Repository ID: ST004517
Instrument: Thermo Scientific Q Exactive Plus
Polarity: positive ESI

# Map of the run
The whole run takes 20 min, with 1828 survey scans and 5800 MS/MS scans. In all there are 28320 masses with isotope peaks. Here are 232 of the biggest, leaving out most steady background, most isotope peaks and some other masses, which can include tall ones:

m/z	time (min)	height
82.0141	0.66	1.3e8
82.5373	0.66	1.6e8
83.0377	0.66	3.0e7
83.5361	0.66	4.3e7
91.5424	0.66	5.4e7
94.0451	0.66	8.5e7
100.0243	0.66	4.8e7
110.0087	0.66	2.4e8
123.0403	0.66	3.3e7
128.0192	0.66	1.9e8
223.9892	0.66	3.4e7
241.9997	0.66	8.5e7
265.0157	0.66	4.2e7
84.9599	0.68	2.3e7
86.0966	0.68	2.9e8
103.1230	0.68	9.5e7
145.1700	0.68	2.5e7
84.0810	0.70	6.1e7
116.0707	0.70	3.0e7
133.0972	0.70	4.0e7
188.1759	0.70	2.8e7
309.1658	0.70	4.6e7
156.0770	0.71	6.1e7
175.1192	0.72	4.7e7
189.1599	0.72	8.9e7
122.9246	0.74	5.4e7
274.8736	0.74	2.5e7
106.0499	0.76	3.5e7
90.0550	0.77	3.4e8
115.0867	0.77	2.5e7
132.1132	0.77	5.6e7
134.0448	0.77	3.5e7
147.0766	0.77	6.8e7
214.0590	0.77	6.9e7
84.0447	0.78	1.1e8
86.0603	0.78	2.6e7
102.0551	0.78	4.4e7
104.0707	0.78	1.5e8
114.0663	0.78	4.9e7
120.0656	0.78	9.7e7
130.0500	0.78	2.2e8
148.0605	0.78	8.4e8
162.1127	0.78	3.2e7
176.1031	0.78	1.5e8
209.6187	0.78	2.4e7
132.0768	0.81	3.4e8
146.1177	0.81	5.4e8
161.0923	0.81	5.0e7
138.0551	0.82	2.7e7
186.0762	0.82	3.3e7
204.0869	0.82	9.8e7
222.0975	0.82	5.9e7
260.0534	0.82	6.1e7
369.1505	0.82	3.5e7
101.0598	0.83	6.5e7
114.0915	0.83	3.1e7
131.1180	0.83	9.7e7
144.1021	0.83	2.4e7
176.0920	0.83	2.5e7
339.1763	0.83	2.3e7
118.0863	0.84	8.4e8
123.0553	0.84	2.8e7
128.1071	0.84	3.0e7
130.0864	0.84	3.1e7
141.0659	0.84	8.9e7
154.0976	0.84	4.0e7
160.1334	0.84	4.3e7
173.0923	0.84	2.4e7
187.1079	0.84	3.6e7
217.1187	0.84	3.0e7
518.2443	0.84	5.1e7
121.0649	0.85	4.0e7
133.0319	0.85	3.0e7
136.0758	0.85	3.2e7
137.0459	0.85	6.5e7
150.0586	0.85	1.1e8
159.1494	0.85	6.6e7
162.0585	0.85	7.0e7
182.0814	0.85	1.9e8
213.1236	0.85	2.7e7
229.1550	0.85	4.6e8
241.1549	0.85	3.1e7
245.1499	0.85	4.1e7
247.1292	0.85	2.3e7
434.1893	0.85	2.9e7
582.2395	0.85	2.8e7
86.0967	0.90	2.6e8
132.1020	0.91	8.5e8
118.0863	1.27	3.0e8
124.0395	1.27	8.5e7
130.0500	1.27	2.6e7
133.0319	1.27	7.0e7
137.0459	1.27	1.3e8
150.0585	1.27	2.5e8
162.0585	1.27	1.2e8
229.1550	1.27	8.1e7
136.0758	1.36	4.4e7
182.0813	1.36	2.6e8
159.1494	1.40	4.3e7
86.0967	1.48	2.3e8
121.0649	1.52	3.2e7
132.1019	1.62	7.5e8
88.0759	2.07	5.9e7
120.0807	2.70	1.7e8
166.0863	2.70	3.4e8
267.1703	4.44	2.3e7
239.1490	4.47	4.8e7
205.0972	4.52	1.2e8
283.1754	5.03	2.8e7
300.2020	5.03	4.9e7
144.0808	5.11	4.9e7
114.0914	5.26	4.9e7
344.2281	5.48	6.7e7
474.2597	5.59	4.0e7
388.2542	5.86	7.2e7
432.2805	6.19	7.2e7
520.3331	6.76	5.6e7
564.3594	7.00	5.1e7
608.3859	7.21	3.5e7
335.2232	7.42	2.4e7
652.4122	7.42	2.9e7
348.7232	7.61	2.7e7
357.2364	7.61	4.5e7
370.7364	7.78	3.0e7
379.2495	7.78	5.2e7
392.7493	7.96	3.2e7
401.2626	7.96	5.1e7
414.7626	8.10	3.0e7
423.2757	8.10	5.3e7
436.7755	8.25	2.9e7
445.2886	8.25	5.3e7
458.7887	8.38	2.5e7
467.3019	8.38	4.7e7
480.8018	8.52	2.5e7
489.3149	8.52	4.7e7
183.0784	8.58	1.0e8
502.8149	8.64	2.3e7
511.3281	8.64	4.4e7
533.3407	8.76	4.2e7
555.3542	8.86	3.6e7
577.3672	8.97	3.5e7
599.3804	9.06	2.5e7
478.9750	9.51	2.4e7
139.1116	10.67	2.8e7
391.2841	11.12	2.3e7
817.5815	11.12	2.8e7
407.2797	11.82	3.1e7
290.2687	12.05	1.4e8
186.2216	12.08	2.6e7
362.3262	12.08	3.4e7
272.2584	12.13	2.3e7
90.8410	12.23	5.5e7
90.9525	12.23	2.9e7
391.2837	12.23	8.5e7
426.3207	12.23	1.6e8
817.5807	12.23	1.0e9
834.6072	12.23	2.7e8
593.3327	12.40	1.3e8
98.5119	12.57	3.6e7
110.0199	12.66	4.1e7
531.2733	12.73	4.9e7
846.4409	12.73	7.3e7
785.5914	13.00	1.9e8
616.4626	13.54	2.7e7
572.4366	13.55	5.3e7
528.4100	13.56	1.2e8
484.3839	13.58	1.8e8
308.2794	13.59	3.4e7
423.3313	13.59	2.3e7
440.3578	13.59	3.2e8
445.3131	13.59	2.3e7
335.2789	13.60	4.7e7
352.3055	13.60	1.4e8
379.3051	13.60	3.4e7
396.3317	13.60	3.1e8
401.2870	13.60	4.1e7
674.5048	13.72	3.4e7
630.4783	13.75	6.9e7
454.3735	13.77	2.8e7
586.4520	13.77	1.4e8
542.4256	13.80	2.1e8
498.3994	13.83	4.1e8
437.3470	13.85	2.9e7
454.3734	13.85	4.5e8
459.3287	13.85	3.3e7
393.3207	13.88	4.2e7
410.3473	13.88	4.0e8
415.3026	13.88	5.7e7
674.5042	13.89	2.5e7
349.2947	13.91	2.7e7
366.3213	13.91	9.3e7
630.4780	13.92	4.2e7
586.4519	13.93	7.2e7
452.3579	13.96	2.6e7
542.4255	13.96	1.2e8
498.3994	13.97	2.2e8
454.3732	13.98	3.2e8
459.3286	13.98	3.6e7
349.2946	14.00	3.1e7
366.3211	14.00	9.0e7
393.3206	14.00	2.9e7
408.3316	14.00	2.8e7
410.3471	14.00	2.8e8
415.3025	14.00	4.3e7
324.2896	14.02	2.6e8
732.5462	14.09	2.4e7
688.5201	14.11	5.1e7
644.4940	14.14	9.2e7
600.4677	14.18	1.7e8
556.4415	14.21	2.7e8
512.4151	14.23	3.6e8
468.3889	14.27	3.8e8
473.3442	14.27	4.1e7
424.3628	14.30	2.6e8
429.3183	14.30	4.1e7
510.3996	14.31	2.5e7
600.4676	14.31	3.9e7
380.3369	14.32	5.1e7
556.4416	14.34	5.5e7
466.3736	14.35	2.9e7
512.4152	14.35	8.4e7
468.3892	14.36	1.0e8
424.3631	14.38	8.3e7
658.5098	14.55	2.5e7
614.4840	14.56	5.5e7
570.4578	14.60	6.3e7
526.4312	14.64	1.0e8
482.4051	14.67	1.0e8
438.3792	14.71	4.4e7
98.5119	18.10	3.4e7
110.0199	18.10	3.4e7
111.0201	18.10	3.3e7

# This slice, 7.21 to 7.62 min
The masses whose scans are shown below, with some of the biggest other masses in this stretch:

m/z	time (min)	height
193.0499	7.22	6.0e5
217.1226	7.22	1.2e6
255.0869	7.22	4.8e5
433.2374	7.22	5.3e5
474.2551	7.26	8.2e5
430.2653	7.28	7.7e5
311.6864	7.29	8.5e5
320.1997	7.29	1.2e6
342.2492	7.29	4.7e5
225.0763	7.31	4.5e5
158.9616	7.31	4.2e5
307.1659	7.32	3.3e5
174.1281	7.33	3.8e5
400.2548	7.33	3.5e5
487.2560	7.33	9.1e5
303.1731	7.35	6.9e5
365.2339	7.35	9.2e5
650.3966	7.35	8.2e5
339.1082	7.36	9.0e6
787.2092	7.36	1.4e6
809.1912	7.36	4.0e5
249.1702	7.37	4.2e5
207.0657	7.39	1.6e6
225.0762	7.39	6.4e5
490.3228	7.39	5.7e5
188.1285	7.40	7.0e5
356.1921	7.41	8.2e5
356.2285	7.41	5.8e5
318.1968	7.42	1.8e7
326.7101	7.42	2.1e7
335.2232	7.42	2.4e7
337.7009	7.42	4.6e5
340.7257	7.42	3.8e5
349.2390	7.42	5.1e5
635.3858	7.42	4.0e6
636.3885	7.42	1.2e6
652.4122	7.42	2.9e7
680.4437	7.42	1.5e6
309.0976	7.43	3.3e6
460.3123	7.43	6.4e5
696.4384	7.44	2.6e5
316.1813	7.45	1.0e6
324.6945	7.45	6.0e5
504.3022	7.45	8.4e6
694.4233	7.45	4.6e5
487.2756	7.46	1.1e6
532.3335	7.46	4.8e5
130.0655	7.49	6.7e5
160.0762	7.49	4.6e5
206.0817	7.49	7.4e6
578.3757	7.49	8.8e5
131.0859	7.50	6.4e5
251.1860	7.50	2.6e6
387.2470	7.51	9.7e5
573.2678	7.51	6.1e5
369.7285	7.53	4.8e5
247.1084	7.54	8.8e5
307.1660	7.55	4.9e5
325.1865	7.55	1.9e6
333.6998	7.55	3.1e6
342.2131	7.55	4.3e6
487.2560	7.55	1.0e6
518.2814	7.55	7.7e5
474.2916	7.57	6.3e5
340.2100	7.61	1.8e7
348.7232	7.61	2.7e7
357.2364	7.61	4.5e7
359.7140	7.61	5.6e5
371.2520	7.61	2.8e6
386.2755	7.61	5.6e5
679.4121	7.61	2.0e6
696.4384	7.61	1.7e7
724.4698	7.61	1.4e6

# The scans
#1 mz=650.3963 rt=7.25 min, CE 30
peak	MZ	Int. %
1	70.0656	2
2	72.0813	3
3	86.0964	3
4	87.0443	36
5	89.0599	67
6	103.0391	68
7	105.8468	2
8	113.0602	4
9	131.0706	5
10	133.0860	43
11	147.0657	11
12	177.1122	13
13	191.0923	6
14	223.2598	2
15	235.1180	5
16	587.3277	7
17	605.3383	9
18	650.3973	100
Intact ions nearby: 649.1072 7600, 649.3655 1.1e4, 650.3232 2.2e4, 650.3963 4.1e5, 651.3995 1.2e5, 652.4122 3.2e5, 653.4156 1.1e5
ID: Ion C28H60NO15+, likely [M+NH4]+ of C28H56O15; structure open. Estimated probability 0.97.
Peaks: 87.0443 = C4H7O2+; 89.0599 = C4H9O2+; 103.0391 = C4H7O3+; 113.0602 = C6H9O2+; 131.0706 = C6H11O3+; 147.0657 = C6H11O4+; 177.1122 = C8H17O4+; 191.0923 = C8H15O5+; 235.1180 = C10H19O6+; 587.3277 = C26H51O14+; 605.3383 = C26H53O15+ loss of C2H7N; 650.3973 = C28H60NO15+ precursor
Structure candidates for C28H56O15 [M+NH4]+, most likely first: CCOC(=O)COCCOCCOCCOCCOCCOCCOCCOCCOCCOCCOCCOCCO (in silico) (0.06); COC(=O)CCOCCOCCOCCOCCOCCOCCOCCOCCOCCOCCOCCOCCO (0.04); not listed (0.90)

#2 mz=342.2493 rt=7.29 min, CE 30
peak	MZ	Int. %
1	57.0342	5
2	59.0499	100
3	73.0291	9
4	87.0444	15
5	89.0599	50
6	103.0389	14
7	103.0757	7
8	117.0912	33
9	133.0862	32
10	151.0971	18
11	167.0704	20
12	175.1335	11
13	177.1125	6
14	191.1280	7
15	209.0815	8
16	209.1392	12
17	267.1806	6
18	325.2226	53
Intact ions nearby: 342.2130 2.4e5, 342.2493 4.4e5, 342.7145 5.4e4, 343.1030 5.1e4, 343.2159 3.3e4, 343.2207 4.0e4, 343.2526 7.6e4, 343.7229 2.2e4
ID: Ion C15H36NO7+, likely [M+NH4]+ of C15H32O7; structure open. Estimated probability 0.95. Likely class: Organooxygen compounds.
Peaks: 57.0342 = C3H5O+; 59.0499 = C3H7O+; 73.0291 = C3H5O2+; 87.0444 = C4H7O2+; 89.0599 = C4H9O2+; 103.0389 = C4H7O3+; 103.0757 = C5H11O2+; 117.0912 = C6H13O2+; 151.0971 = C6H15O4+; 167.0704 = C9H11O3+; 175.1335 = C9H19O3+; 177.1125 = C8H17O4+; 209.1392 = C9H21O5+; 267.1806 = C12H27O6+ loss of C3H9NO; 325.2226 = C15H33O7+ loss of NH3
Structure candidates for C15H32O7 [M+NH4]+, most likely first: OCCCOCCCOCCCOCCOCCOCCO (in silico) (0.13); CC(CO)OCC(C)OCC(C)OCCOCCOCCO (in silico) (0.03); not listed (0.84)

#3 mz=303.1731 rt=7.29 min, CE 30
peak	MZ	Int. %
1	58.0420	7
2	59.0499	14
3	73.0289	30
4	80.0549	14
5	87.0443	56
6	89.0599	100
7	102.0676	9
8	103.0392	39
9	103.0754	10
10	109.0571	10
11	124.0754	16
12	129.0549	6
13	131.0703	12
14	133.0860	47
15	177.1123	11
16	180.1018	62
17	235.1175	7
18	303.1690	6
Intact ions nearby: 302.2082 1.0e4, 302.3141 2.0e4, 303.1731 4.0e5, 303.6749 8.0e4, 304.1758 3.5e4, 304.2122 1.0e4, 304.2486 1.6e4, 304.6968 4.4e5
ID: Composition C22H23O+; not identified further. May be an in-source fragment. Some main peaks are unassigned, so the spectrum may be mixed.

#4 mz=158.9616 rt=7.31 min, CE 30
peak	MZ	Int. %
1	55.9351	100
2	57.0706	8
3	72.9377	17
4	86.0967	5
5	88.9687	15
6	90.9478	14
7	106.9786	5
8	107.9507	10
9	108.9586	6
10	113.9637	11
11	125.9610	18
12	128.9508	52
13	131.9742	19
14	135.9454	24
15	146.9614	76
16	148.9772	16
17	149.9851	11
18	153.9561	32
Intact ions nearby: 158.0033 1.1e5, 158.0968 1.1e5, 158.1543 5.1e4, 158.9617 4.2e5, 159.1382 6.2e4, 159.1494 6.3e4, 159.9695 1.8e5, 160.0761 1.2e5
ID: Likely salt cluster ion. Estimated probability 0.80.

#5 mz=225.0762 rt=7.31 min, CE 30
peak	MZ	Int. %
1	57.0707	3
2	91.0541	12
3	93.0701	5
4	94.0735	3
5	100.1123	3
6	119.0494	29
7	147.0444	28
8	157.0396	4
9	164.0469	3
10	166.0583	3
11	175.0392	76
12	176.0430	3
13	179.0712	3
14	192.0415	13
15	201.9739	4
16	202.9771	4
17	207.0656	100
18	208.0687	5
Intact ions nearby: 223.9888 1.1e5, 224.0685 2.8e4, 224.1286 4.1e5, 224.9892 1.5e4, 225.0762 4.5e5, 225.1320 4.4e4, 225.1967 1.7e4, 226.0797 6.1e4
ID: Neutral formula C11H12O5 ([M+H]+); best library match Sinapic acid, SMILES O=C(O)C=Cc1cc(OC)c(O)c(OC)c1.
Peaks: 91.0541 = C7H7+ benzyl/tropylium; 93.0701 = C7H9+; 119.0494 = C8H7O+; 147.0444 = C9H7O2+ coumaroyl acylium; 175.0392 = C10H7O3+; 179.0712 = C10H11O3+ loss of CH2O2; 192.0415 = C10H8O4+•; 207.0656 = C11H11O4+ loss of H2O

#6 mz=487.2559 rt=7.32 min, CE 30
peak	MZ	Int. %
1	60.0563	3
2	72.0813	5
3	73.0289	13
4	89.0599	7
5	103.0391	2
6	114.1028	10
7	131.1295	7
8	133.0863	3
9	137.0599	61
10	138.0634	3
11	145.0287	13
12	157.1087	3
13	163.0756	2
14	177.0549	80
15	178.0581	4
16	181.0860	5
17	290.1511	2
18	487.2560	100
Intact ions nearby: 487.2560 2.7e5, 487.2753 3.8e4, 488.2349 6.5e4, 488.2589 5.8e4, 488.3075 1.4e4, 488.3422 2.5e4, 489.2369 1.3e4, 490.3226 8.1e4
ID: Small ions: 131.1295 C5H15N4+, 89.0599 C4H9O2+, 73.0289 C3H5O2+, 72.0813 C4H10N+. Candidate ion formulas, none certain: C25H35N4O6+ 0.47. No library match.

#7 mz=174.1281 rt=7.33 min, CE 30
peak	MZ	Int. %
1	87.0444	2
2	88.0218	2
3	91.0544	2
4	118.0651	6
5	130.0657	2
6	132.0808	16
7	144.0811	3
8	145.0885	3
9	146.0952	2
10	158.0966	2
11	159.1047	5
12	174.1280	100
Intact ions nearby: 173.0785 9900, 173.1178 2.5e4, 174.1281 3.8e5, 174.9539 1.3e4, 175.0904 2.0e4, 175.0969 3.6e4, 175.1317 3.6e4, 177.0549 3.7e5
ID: [M+H]+ of C12H15N; best candidate, uncertain: 2,2,4-Trimethyl-1,2-dihydroquinoline, CC1=CC(C)(C)Nc2ccccc21. Estimated probability 0.65. Likely class: Quinolines and derivatives.
Peaks: 91.0544 = C7H7+ loss of C5H9N; 118.0651 = C8H8N+ loss of C4H8; 130.0657 = C9H8N+ loss of C3H8; 132.0808 = C9H10N+ loss of C3H6; 144.0811 = C10H10N+ loss of C2H6; 145.0885 = C10H11N+•; 158.0966 = C11H12N+ loss of CH4; 159.1047 = C11H13N+•; 174.1280 = C12H16N+ precursor
Structure candidates for C12H15N [M+H]+, most likely first: 2,2,4-Trimethyl-1,2-dihydroquinoline, CC1=CC(C)(C)Nc2ccccc21 (0.65); not listed (0.35)

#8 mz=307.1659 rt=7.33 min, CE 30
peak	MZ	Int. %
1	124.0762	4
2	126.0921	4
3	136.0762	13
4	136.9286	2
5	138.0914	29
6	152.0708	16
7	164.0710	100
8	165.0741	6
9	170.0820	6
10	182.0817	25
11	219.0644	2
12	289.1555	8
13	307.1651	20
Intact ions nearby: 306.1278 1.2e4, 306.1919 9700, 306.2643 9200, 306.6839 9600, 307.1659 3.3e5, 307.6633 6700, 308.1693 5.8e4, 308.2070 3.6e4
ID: Composition C16H23N2O4+; not identified further. Estimated probability 0.99.
Peaks: 136.0762 = C8H10NO+; 138.0914 = C8H12NO+; 152.0708 = C8H10NO2+; 164.0710 = C9H10NO2+; 170.0820 = C8H12NO3+; 182.0817 = C9H12NO3+; 289.1555 = C16H21N2O3+ loss of H2O; 307.1651 = C16H23N2O4+ precursor

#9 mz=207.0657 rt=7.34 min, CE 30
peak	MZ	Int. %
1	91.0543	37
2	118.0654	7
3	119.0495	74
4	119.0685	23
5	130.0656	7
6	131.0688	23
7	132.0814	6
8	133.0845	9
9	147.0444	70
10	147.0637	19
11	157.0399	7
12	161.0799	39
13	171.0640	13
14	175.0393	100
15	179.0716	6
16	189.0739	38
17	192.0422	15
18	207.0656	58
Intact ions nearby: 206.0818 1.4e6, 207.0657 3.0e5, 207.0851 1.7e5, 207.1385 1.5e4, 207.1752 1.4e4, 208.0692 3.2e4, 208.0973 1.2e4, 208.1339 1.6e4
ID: Composition C11H11O4+; not identified further. A better scan would help confirm this. Estimated probability 0.95.
Peaks: 91.0543 = C7H7+; 119.0495 = C8H7O+ loss of C3H4O3; 147.0444 = C9H7O2+ loss of C2H4O2; 175.0393 = C10H7O3+ loss of CH4O; 192.0422 = C10H8O4+•; 207.0656 = C11H11O4+ precursor
Structure candidates, most likely first: Sinapic acid, COc1cc(C=CC(=O)O)cc(OC)c1O as [M+H-H2O]+ (0.05); methyl (E)-3-(3-formyl-4-hydroxyphenyl)prop-2-enoate, COC(=O)C=Cc1ccc(O)c(C=O)c1 as [M+H]+ (0.03); Garjasmin, COC(=O)C1=COC2OCC3(O)C=CC1C23 as [M+H-H2O]+ (0.03); not listed (0.89)

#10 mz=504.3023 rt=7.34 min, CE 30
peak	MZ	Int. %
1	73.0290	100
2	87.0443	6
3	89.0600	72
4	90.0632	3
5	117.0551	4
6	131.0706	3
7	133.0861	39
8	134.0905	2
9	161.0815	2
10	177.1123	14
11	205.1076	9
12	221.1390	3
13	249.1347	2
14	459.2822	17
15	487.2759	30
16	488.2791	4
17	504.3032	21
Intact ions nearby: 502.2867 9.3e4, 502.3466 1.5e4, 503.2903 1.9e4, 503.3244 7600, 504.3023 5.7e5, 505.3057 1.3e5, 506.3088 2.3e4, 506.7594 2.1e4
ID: Ion C21H46NO12+, likely [M+NH4]+ of C21H42O12; structure open. Estimated probability 0.91. Likely class: Carboxylic acids and derivatives.
Peaks: 73.0290 = C3H5O2+; 87.0443 = C4H7O2+; 89.0600 = C4H9O2+; 117.0551 = C5H9O3+; 177.1123 = C8H17O4+; 205.1076 = C9H17O5+; 459.2822 = C20H43O11+ loss of CH3NO; 487.2759 = C21H43O12+ loss of NH3; 504.3032 = C21H46NO12+ precursor

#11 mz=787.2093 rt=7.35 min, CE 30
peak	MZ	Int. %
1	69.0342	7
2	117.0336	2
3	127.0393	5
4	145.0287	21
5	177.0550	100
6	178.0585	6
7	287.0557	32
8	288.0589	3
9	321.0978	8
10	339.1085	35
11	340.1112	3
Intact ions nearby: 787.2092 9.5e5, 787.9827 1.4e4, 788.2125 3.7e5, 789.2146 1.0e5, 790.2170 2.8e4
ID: Ion C37H39O19+, likely [M+H]+ of C37H38O19; structure open. Estimated probability 0.96.
Peaks: 69.0342 = C4H5O+; 127.0393 = C6H7O3+; 145.0287 = C9H5O2+; 177.0550 = C10H9O3+; 287.0557 = C15H11O6+; 321.0978 = C16H17O7+; 339.1085 = C16H19O8+
Structure candidates for C37H38O19 [M+H]+, most likely first: COc1cc(C=CC(=O)OCC2OC(OC3C(Oc4c(-c5ccc(O)cc5)oc5cc(O)cc(O)c5c4=O)OC(CO)C(O)C3O)C(O)C(O)C2O)ccc1O (0.09); COc1cc(C=CC(=O)OCC2OC(Oc3c(-c4ccc(O)cc4)oc4cc(OC5OC(CO)C(O)C(O)C5O)cc(O)c4c3=O)C(O)C(O)C2O)ccc1O (0.05); COc1cc(C=CC(=O)OC2C(Oc3cc(O)c4c(=O)c(OC5OC(CO)C(O)C(O)C5O)c(-c5ccc(O)cc5)oc4c3)OC(CO)C(O)C2O)ccc1O (0.05); Allivictoside F, COc1cc(C=CC(=O)OC2C(Oc3c(-c4ccc(O)cc4)oc4cc(OC5OC(CO)C(O)C(O)C5O)cc(O)c4c3=O)OC(CO)C(O)C2O)ccc1O (0.04); not listed (0.77)

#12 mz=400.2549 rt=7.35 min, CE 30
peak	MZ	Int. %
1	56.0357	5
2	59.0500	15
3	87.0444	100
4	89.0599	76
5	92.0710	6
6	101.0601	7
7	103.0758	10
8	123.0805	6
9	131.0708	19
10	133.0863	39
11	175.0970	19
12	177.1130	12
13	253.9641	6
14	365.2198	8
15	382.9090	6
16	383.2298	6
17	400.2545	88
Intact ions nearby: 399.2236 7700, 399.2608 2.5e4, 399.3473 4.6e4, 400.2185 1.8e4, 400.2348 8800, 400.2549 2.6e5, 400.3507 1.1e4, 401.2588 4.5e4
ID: Ion C17H38NO9+, likely [M+NH4]+ of C17H34O9; structure open. Estimated probability 0.97.
Peaks: 59.0500 = C3H7O+; 87.0444 = C4H7O2+; 89.0599 = C4H9O2+; 101.0601 = C5H9O2+; 103.0758 = C5H11O2+; 123.0805 = C8H11O+; 131.0708 = C6H11O3+; 175.0970 = C8H15O4+; 177.1130 = C8H17O4+; 383.2298 = C17H35O9+ loss of NH3; 400.2545 = C17H38NO9+ precursor

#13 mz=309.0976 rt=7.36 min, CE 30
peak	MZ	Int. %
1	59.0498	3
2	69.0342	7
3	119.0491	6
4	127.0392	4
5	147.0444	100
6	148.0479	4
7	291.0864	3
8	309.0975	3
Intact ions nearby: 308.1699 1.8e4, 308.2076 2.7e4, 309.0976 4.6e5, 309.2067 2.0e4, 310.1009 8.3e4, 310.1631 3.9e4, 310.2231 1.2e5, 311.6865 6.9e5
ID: Composition C15H17O7+; not identified further. Estimated probability 1.00.
Peaks: 69.0342 = C4H5O+; 119.0491 = C8H7O+; 147.0444 = C9H7O2+; 309.0975 = C15H17O7+ precursor

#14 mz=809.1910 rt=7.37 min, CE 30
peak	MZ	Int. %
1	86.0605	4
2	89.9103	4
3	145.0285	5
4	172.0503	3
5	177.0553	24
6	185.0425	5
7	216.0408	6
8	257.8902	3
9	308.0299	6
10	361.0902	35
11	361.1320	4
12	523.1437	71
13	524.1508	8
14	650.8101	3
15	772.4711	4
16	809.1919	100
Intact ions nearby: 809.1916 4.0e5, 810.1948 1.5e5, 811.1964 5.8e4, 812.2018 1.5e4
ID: Comes out with scan 11, and the two masses fit one molecule, C37H38O19, as [M+H]+ there and [M+Na]+ here. The ion is then C37H38NaO19+.
Peaks: 145.0285 = C9H5O2+; 177.0553 = C10H9O3+; 185.0425 = C6H10NaO5+; 361.0902 = C16H18NaO8+; 809.1919 = C37H38NaO19+ precursor
Structure candidates for C37H38O19 [M+Na]+, most likely first: COc1cc(C=CC(=O)OC2C(OC3C(Oc4c(-c5ccc(O)cc5)oc5cc(O)cc(O)c5c4=O)OC(CO)C(O)C3O)OC(CO)C(O)C2O)ccc1O (0.07); COc1cc(C=CC(=O)OCC2OC(OC3C(Oc4c(-c5ccc(O)cc5)oc5cc(O)cc(O)c5c4=O)OC(CO)C(O)C3O)C(O)C(O)C2O)ccc1O (0.06); COc1cc(C=CC(=O)OC2C(Oc3c(-c4ccc(O)cc4)oc4cc(O)cc(O)c4c3=O)OC(CO)C(O)C2OC2OC(CO)C(O)C(O)C2O)ccc1O (0.05); COc1cc(C=CC(=O)OC2C(OC3C(CO)OC(Oc4c(-c5ccc(O)cc5)oc5cc(O)cc(O)c5c4=O)C(O)C3O)OC(CO)C(O)C2O)ccc1O (0.04); not listed (0.78)

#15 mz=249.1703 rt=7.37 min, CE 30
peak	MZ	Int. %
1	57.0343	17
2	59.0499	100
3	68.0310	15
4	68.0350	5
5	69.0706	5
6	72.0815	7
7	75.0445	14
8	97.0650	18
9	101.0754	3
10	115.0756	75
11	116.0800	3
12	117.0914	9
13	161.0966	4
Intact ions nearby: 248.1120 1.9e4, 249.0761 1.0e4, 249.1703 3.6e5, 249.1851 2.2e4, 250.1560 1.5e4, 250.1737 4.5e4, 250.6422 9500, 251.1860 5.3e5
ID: Ion C12H25O5+, likely [M+H]+ of C12H24O5; structure open. Estimated probability 0.97. Likely class: Organooxygen compounds.
Peaks: 57.0343 = C3H5O+; 59.0499 = C3H7O+; 69.0706 = C5H9+; 75.0445 = C3H7O2+; 97.0650 = C6H9O+; 115.0756 = C6H11O2+; 117.0914 = C6H13O2+

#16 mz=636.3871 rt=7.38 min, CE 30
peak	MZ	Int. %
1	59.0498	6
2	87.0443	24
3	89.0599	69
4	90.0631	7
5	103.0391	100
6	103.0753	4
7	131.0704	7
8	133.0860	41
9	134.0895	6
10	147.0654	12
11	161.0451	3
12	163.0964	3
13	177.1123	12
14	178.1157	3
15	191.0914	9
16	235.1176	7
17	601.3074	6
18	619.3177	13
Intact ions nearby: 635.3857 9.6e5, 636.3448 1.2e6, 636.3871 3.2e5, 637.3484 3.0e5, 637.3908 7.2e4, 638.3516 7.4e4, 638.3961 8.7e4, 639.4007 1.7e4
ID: [M+H]+ of C28H58O15, probably HO-PEG14-OH, OCCOCCOCCOCCOCCOCCOCCOCCOCCOCCOCCOCCOCCOCCO. Estimated probability 0.77. Likely class: Organooxygen compounds. The selected precursor is its M+1 isotope peak. The spectrum may be mixed.

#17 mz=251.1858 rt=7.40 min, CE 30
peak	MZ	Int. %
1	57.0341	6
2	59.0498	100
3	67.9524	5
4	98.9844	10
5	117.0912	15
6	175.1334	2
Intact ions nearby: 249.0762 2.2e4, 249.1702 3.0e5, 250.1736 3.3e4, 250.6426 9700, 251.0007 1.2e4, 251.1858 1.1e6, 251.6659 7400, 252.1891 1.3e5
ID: [M+H]+ of C12H26O5; best candidate, uncertain: Tetrapropylene glycol, CC(O)COC(C)COC(C)COC(C)CO. Estimated probability 0.53.
Peaks: 57.0341 = C3H5O+; 59.0498 = C3H7O+; 117.0912 = C6H13O2+
Structure candidates for C12H26O5 [M+H]+, most likely first: Tetrapropylene glycol, CC(O)COC(C)COC(C)COC(C)CO (0.53); CC(O)COCC(C)OC(C)COCC(C)O (0.07); 1-[2-[2-(2-hydroxypropoxy)propoxy]propoxy]propan-2-ol, CC(O)COCC(C)OCC(C)OCC(C)O (0.06); 3-[3-[3-(3-hydroxypropoxy)propoxy]propoxy]propan-1-ol, OCCCOCCCOCCCOCCCO (0.04); not listed (0.30)

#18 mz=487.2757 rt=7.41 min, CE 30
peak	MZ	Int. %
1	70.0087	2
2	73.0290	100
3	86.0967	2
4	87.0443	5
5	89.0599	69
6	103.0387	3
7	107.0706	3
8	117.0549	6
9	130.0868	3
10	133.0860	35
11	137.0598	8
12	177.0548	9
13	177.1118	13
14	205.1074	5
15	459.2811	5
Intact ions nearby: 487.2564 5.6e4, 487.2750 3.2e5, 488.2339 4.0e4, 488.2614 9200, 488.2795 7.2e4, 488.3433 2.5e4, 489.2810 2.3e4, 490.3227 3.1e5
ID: Comes out with scan 10, and the two masses fit one molecule, C21H42O12, as [M+NH4]+ there and [M+H]+ here. So this ion is probably C21H43O12+.
Peaks: 73.0290 = C3H5O2+; 87.0443 = C4H7O2+; 89.0599 = C4H9O2+; 117.0549 = C5H9O3+; 137.0598 = C8H9O2+; 177.0548 = C10H9O3+; 177.1118 = C8H17O4+; 205.1074 = C9H17O5+; 459.2811 = C20H43O11+ loss of CO

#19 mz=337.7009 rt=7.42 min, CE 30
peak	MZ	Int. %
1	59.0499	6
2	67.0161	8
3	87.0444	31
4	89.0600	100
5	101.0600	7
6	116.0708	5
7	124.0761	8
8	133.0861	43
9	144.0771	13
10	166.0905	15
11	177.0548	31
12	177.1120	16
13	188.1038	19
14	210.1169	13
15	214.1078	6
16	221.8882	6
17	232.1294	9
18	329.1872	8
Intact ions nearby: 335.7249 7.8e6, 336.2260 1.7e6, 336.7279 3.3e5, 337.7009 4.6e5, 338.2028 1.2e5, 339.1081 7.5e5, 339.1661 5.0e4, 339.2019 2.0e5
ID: Small ions: 124.0761 C7H10NO+, 101.0600 C5H9O2+, 89.0600 C4H9O2+, 87.0444 C4H7O2+, 59.0499 C3H7O+. Possible markers: 89.0600 (polyethylene glycol unit). No formula scored well. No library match.

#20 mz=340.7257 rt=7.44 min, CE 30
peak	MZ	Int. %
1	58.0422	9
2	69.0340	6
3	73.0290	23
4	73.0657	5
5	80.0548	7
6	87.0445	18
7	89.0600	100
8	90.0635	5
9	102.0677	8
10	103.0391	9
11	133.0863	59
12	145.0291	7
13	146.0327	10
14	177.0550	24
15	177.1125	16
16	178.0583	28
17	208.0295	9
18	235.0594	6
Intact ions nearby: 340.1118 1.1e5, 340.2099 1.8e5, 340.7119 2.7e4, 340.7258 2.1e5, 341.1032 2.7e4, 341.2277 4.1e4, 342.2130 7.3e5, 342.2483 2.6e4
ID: Small ions: 103.0391 C4H7O3+, 89.0600 C4H9O2+, 87.0445 C4H7O2+, 73.0290 C3H5O2+, 69.0340 C4H5O+. Possible markers: 89.0600 (polyethylene glycol unit). No formula scored well. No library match. The spectrum may be mixed.

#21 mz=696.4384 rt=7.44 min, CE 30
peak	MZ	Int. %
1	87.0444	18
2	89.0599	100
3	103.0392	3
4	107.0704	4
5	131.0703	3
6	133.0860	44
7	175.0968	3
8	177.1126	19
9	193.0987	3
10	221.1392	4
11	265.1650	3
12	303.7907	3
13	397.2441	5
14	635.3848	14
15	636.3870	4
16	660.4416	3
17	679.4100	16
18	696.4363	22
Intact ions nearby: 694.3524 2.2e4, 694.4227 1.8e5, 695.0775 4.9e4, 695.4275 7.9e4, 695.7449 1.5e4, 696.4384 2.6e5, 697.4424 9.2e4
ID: [M+NH4]+ of C30H62O16, probably HO-PEG15-OH, OCCOCCOCCOCCOCCOCCOCCOCCOCCOCCOCCOCCOCCOCCOCCO. Estimated probability 0.87.
Peaks: 87.0444 = C4H7O2+; 89.0599 = C4H9O2+ (*CCOCCO); 177.1126 = C8H17O4+ (*CCOCCOCCOCCO); 635.3848 = C28H59O15+ (*OCCOCCOCCOCCOCCOCCOCCOCCOCCOCCOCCOCCOCCOCCO); 679.4100 = C30H63O16+ loss of NH3; 696.4363 = C30H66NO16+ precursor
Structure candidates for C30H62O16 [M+NH4]+, most likely first: HO-PEG15-OH, OCCOCCOCCOCCOCCOCCOCCOCCOCCOCCOCCOCCOCCOCCOCCO (0.87); not listed (0.13)

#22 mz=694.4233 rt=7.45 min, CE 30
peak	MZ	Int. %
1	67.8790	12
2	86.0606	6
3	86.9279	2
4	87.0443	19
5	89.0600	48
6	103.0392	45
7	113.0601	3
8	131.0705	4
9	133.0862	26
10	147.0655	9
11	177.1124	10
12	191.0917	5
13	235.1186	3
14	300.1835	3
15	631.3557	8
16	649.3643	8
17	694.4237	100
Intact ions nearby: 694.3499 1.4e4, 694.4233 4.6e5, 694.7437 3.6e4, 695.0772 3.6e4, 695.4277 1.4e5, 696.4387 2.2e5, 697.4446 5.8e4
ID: Ion C30H64NO16+, likely [M+NH4]+ of C30H60O16; structure open. Estimated probability 0.94.
Peaks: 87.0443 = C4H7O2+; 89.0600 = C4H9O2+; 103.0392 = C4H7O3+; 113.0601 = C6H9O2+; 131.0705 = C6H11O3+; 147.0655 = C6H11O4+; 177.1124 = C8H17O4+; 191.0917 = C8H15O5+; 235.1186 = C10H19O6+; 631.3557 = C28H55O15+; 649.3643 = C28H57O16+ loss of C2H7N; 694.4237 = C30H64NO16+ precursor
Structure candidates for C30H60O16 [M+NH4]+, most likely first: CCOC(=O)COCCOCCOCCOCCOCCOCCOCCOCCOCCOCCOCCOCCOCCO (in silico) (0.11); COCCOCCOCCOCCOCCOCCOCCOCCOCCOCCOCCOCCOCCOCC(=O)OC (0.04); not listed (0.85)

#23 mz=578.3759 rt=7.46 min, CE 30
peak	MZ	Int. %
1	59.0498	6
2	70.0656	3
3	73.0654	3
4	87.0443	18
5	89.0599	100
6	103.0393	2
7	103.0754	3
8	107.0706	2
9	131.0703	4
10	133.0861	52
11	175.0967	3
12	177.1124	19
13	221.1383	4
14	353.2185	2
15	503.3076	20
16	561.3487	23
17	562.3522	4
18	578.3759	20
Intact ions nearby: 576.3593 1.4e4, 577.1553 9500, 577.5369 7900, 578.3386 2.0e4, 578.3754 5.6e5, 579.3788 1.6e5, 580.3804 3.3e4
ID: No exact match. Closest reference: dodecaethylene glycol, OCCOCCOCCOCCOCCOCCOCCOCCOCCOCCOCCOCCO ([M+NH4]+ 564.3590), shifted by +14.0157 (+CH2). So [M+NH4]+ of C25H52O13. Reads as one more CH2 (methylated form or homolog). Treat the relationship as a lead only.
Peaks: 73.0654 = C4H9O+; 87.0443 = C4H7O2+; 89.0599 = C4H9O2+; 103.0754 = C5H11O2+; 131.0703 = C6H11O3+; 175.0967 = C8H15O4+; 177.1124 = C8H17O4+; 221.1383 = C10H21O5+; 561.3487 = C25H53O13+ loss of NH3; 578.3759 = C25H56NO13+ precursor

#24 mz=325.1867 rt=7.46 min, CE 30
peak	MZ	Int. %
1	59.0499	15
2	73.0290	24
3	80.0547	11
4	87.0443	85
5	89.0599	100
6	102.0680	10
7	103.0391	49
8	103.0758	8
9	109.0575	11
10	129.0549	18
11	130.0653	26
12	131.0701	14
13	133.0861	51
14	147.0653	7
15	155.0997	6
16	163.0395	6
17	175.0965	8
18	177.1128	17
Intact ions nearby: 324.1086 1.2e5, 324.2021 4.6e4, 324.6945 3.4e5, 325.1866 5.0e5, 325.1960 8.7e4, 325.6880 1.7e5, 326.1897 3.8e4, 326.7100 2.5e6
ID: Ion C14H29O8+, likely [M+H]+ of C14H28O8; structure open. Estimated probability 0.94.
Peaks: 59.0499 = C3H7O+; 73.0290 = C3H5O2+; 87.0443 = C4H7O2+; 89.0599 = C4H9O2+; 103.0391 = C4H7O3+; 103.0758 = C5H11O2+; 129.0549 = C6H9O3+; 131.0701 = C6H11O3+; 147.0653 = C6H11O4+; 163.0395 = C9H7O3+; 175.0965 = C8H15O4+; 177.1128 = C8H17O4+
Structure candidates for C14H28O8 [M+H]+, most likely first: CCOC(=O)COCCOCCOCCOCCOCCO (0.06); CCOCCOC(=O)COCCOCCOCCOCCO (in silico) (0.06); formylmethyl hexaethylene glycol, O=CCOCCOCCOCCOCCOCCOCCO (0.06); COC(=O)CCOCCOCCOCCOCCOCCO (0.05); not listed (0.77)

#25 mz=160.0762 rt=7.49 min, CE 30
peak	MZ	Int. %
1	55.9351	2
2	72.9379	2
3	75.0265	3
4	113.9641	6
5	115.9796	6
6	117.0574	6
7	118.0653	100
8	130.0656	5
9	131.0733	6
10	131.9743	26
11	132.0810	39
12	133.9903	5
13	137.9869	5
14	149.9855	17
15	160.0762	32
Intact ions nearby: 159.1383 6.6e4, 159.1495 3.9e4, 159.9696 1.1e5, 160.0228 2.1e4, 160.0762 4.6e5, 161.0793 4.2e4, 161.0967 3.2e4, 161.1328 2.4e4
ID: Composition C10H10NO+; not identified further. May be an in-source fragment. Estimated probability 1.00.
Peaks: 118.0653 = C8H8N+ loss of C2H2O; 130.0656 = C9H8N+ loss of CH2O; 132.0810 = C9H10N+ loss of CO; 160.0762 = C10H10NO+ precursor

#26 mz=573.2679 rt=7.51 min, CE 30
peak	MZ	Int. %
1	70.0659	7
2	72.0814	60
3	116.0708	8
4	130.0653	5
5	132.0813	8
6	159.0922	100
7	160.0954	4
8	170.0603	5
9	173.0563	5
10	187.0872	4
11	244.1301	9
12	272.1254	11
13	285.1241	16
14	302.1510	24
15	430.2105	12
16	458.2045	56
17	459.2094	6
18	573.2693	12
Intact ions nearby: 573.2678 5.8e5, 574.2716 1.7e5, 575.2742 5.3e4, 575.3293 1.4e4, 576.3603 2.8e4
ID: Best ion formula, uncertain: C27H37N6O8+. Estimated probability 0.53.
Peaks: 70.0659 = C4H8N+; 72.0814 = C4H10N+; 116.0708 = C5H10NO2+; 130.0653 = C9H8N+; 132.0813 = C9H10N+; 159.0922 = C10H11N2+; 170.0603 = C11H8NO+; 187.0872 = C11H11N2O+; 244.1301 = C10H18N3O4+; 285.1241 = C16H17N2O3+; 302.1510 = C16H20N3O3+; 458.2045 = C22H28N5O6+; 573.2693 = C27H37N6O8+ precursor

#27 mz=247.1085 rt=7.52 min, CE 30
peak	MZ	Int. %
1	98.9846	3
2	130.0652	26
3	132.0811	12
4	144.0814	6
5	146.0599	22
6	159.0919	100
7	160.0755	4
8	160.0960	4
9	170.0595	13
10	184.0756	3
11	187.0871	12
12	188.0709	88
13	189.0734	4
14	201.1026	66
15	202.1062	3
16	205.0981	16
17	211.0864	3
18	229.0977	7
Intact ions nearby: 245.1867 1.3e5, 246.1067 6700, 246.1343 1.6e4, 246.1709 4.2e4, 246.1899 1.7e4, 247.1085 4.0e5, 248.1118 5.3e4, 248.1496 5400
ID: Neutral formula C13H14N2O3 ([M+H]+); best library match N-Acetyltryptophan, SMILES CC(O)=NC(Cc1c[nH]c2ccccc12)C(=O)O.
Peaks: 130.0652 = C9H8N+ indolylmethyl (quinolinium); 132.0811 = C9H10N+ (*Cc1c[nH]c2ccccc12); 144.0814 = C10H10N+; 146.0599 = C9H8NO+; 159.0919 = C10H11N2+ tryptophan immonium; 160.0755 = C10H10NO+ loss of C3H5NO2; 170.0595 = C11H8NO+ loss of C2H7NO2; 184.0756 = C12H10NO+ loss of CH5NO2; 187.0871 = C11H11N2O+ loss of C2H4O2; 188.0709 = C11H10NO2+ (*C(Cc1c[nH]c2ccccc12)C(=O)O); 201.1026 = C12H13N2O+ loss of CH2O2; 205.0981 = C11H13N2O2+ loss of C2H2O; 211.0864 = C13H11N2O+ loss of 2 H2O; 229.0977 = C13H13N2O2+ loss of H2O

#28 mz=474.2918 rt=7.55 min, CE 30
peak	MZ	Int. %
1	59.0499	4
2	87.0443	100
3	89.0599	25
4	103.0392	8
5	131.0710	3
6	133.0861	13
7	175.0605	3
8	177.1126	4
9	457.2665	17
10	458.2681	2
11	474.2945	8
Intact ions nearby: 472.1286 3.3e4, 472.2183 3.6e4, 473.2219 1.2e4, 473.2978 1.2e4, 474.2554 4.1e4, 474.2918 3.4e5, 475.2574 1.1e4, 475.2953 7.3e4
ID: Ion C20H44NO11+, likely [M+NH4]+ of C20H40O11; structure open. Estimated probability 0.99.
Peaks: 87.0443 = C4H7O2+; 89.0599 = C4H9O2+; 103.0392 = C4H7O3+; 177.1126 = C8H17O4+; 457.2665 = C20H41O11+ loss of NH3; 474.2945 = C20H44NO11+ precursor
Structure candidates for C20H40O11 [M+NH4]+, most likely first: CC(=O)OCCOCCOCCOCCOCCOCCOCCOCCOCCO (in silico) (0.23); not listed (0.77)

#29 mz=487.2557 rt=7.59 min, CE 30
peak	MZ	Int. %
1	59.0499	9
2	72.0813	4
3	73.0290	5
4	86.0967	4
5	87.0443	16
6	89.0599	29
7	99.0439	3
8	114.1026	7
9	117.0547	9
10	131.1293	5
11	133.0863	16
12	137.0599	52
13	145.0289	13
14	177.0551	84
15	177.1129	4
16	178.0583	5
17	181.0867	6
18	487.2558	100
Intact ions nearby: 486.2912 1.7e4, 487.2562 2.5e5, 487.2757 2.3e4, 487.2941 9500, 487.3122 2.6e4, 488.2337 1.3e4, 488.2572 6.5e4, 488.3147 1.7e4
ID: Small ions: 131.1293 C5H15N4+, 117.0547 C5H9O3+, 114.1026 C5H12N3+, 89.0599 C4H9O2+, 87.0443 C4H7O2+, 73.0290 C3H5O2+, 72.0813 C4H10N+, 59.0499 C3H7O+. Possible markers: 89.0599 (polyethylene glycol unit). Candidate ion formulas, none certain: C25H35N4O6+ 0.16. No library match.

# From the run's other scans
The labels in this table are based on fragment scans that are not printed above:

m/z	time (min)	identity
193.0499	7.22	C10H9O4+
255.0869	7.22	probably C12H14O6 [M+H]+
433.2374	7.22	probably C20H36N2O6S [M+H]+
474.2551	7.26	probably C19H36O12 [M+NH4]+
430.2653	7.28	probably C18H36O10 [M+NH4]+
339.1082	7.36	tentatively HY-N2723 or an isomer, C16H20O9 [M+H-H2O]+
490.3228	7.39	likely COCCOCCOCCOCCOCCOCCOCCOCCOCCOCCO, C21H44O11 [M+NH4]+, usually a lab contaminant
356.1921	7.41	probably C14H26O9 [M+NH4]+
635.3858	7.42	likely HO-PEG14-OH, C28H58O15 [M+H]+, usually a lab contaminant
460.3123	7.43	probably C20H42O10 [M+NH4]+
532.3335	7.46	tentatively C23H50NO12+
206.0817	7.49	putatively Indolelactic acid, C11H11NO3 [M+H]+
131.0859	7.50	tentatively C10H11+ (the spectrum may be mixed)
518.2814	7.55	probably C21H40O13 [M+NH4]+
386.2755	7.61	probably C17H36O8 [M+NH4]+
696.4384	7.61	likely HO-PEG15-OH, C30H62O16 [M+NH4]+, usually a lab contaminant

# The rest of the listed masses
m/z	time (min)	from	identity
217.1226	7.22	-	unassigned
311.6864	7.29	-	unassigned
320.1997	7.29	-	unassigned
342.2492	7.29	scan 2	probably C15H32O7 [M+NH4]+
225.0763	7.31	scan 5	putatively Sinapic acid, C11H12O5 [M+H]+
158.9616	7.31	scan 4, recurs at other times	probably a salt cluster ion (perhaps background, or a peak's tail)
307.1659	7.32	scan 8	C16H23N2O4+
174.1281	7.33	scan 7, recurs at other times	tentatively 2,2,4-Trimethyl-1,2-dihydroquinoline, C12H15N [M+H]+, usually a lab contaminant (perhaps background, or a peak's tail)
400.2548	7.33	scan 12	probably C17H34O9 [M+NH4]+
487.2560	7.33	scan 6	unassigned
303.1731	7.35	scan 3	probably C22H23O+ (the spectrum may be mixed)
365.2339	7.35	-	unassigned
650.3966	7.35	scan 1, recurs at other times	probably C28H56O15 [M+NH4]+ (perhaps background, or a peak's tail)
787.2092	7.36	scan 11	probably C37H38O19 [M+H]+
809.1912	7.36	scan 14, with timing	probably [M+Na]+ of the molecule that gives 787.2092 (C37H38O19)
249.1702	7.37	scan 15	probably C12H24O5 [M+H]+
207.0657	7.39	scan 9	probably C11H11O4+
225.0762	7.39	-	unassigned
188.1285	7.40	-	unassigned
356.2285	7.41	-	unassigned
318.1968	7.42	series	probably a PEG-type polymer or detergent, in a series with steps of C2H4O
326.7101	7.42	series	probably a PEG-type polymer or detergent, in a series with steps of C2H4O
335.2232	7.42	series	probably a PEG-type polymer or detergent, in a series with steps of C2H4O
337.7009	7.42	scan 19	unassigned
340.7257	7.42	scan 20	unassigned
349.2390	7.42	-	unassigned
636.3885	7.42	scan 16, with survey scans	probably an isotope peak of 635.3858
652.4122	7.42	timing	probably [M+NH4]+ of the molecule that gives 635.3858 (likely HO-PEG14-OH), usually a lab contaminant
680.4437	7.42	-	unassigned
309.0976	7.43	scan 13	C15H17O7+
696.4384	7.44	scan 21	likely HO-PEG15-OH, C30H62O16 [M+NH4]+, usually a lab contaminant
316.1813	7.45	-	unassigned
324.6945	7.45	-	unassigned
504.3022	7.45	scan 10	probably C21H42O12 [M+NH4]+, in a PEG-type series, so probably a contaminant
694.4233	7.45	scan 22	probably C30H60O16 [M+NH4]+
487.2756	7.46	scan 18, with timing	probably [M+H]+ of the molecule that gives 504.3022 (C21H42O12), in a PEG-type series, so probably a contaminant
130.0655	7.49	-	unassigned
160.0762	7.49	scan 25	C10H10NO+
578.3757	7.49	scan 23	probably C25H52O13 [M+NH4]+
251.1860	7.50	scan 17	tentatively Tetrapropylene glycol, C12H26O5 [M+H]+, usually a lab contaminant
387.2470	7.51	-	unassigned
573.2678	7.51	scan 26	tentatively C27H37N6O8+
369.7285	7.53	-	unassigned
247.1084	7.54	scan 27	putatively N-Acetyltryptophan, C13H14N2O3 [M+H]+
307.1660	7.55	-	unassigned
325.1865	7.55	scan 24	probably C14H28O8 [M+H]+
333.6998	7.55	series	probably a PEG-type polymer or detergent, in a series with steps of C2H4O
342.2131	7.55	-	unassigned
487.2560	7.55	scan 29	unassigned
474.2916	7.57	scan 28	probably C20H40O11 [M+NH4]+
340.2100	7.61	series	probably a PEG-type polymer or detergent, in a series with steps of C2H4O
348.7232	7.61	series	probably a PEG-type polymer or detergent, in a series with steps of C2H4O
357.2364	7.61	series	probably a PEG-type polymer or detergent, in a series with steps of C2H4O
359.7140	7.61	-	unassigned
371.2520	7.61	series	probably a PEG-type polymer or detergent, in a series with steps of C2H4O
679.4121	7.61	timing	probably [M+H]+ of the molecule that gives 696.4384 (likely HO-PEG15-OH), usually a lab contaminant
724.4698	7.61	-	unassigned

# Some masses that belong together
- At 7.36 min, 2 masses probably come from one molecule, C37H38O19: 787.2092 [M+H]+ and 809.1912 [M+Na]+.
- At 7.42 min, 2 masses probably come from one molecule, likely HO-PEG14-OH (C28H58O15), usually a lab contaminant: 635.3858 [M+H]+ and 652.4122 [M+NH4]+.
- At 7.45 min, 2 masses probably come from one molecule, C21H42O12, in a PEG-type series, so probably a contaminant: 504.3022 [M+NH4]+ and 487.2756 [M+H]+.
- At 7.61 min, 2 masses probably come from one molecule, likely HO-PEG15-OH (C30H62O16), usually a lab contaminant: 696.4384 [M+NH4]+ and 679.4121 [M+H]+.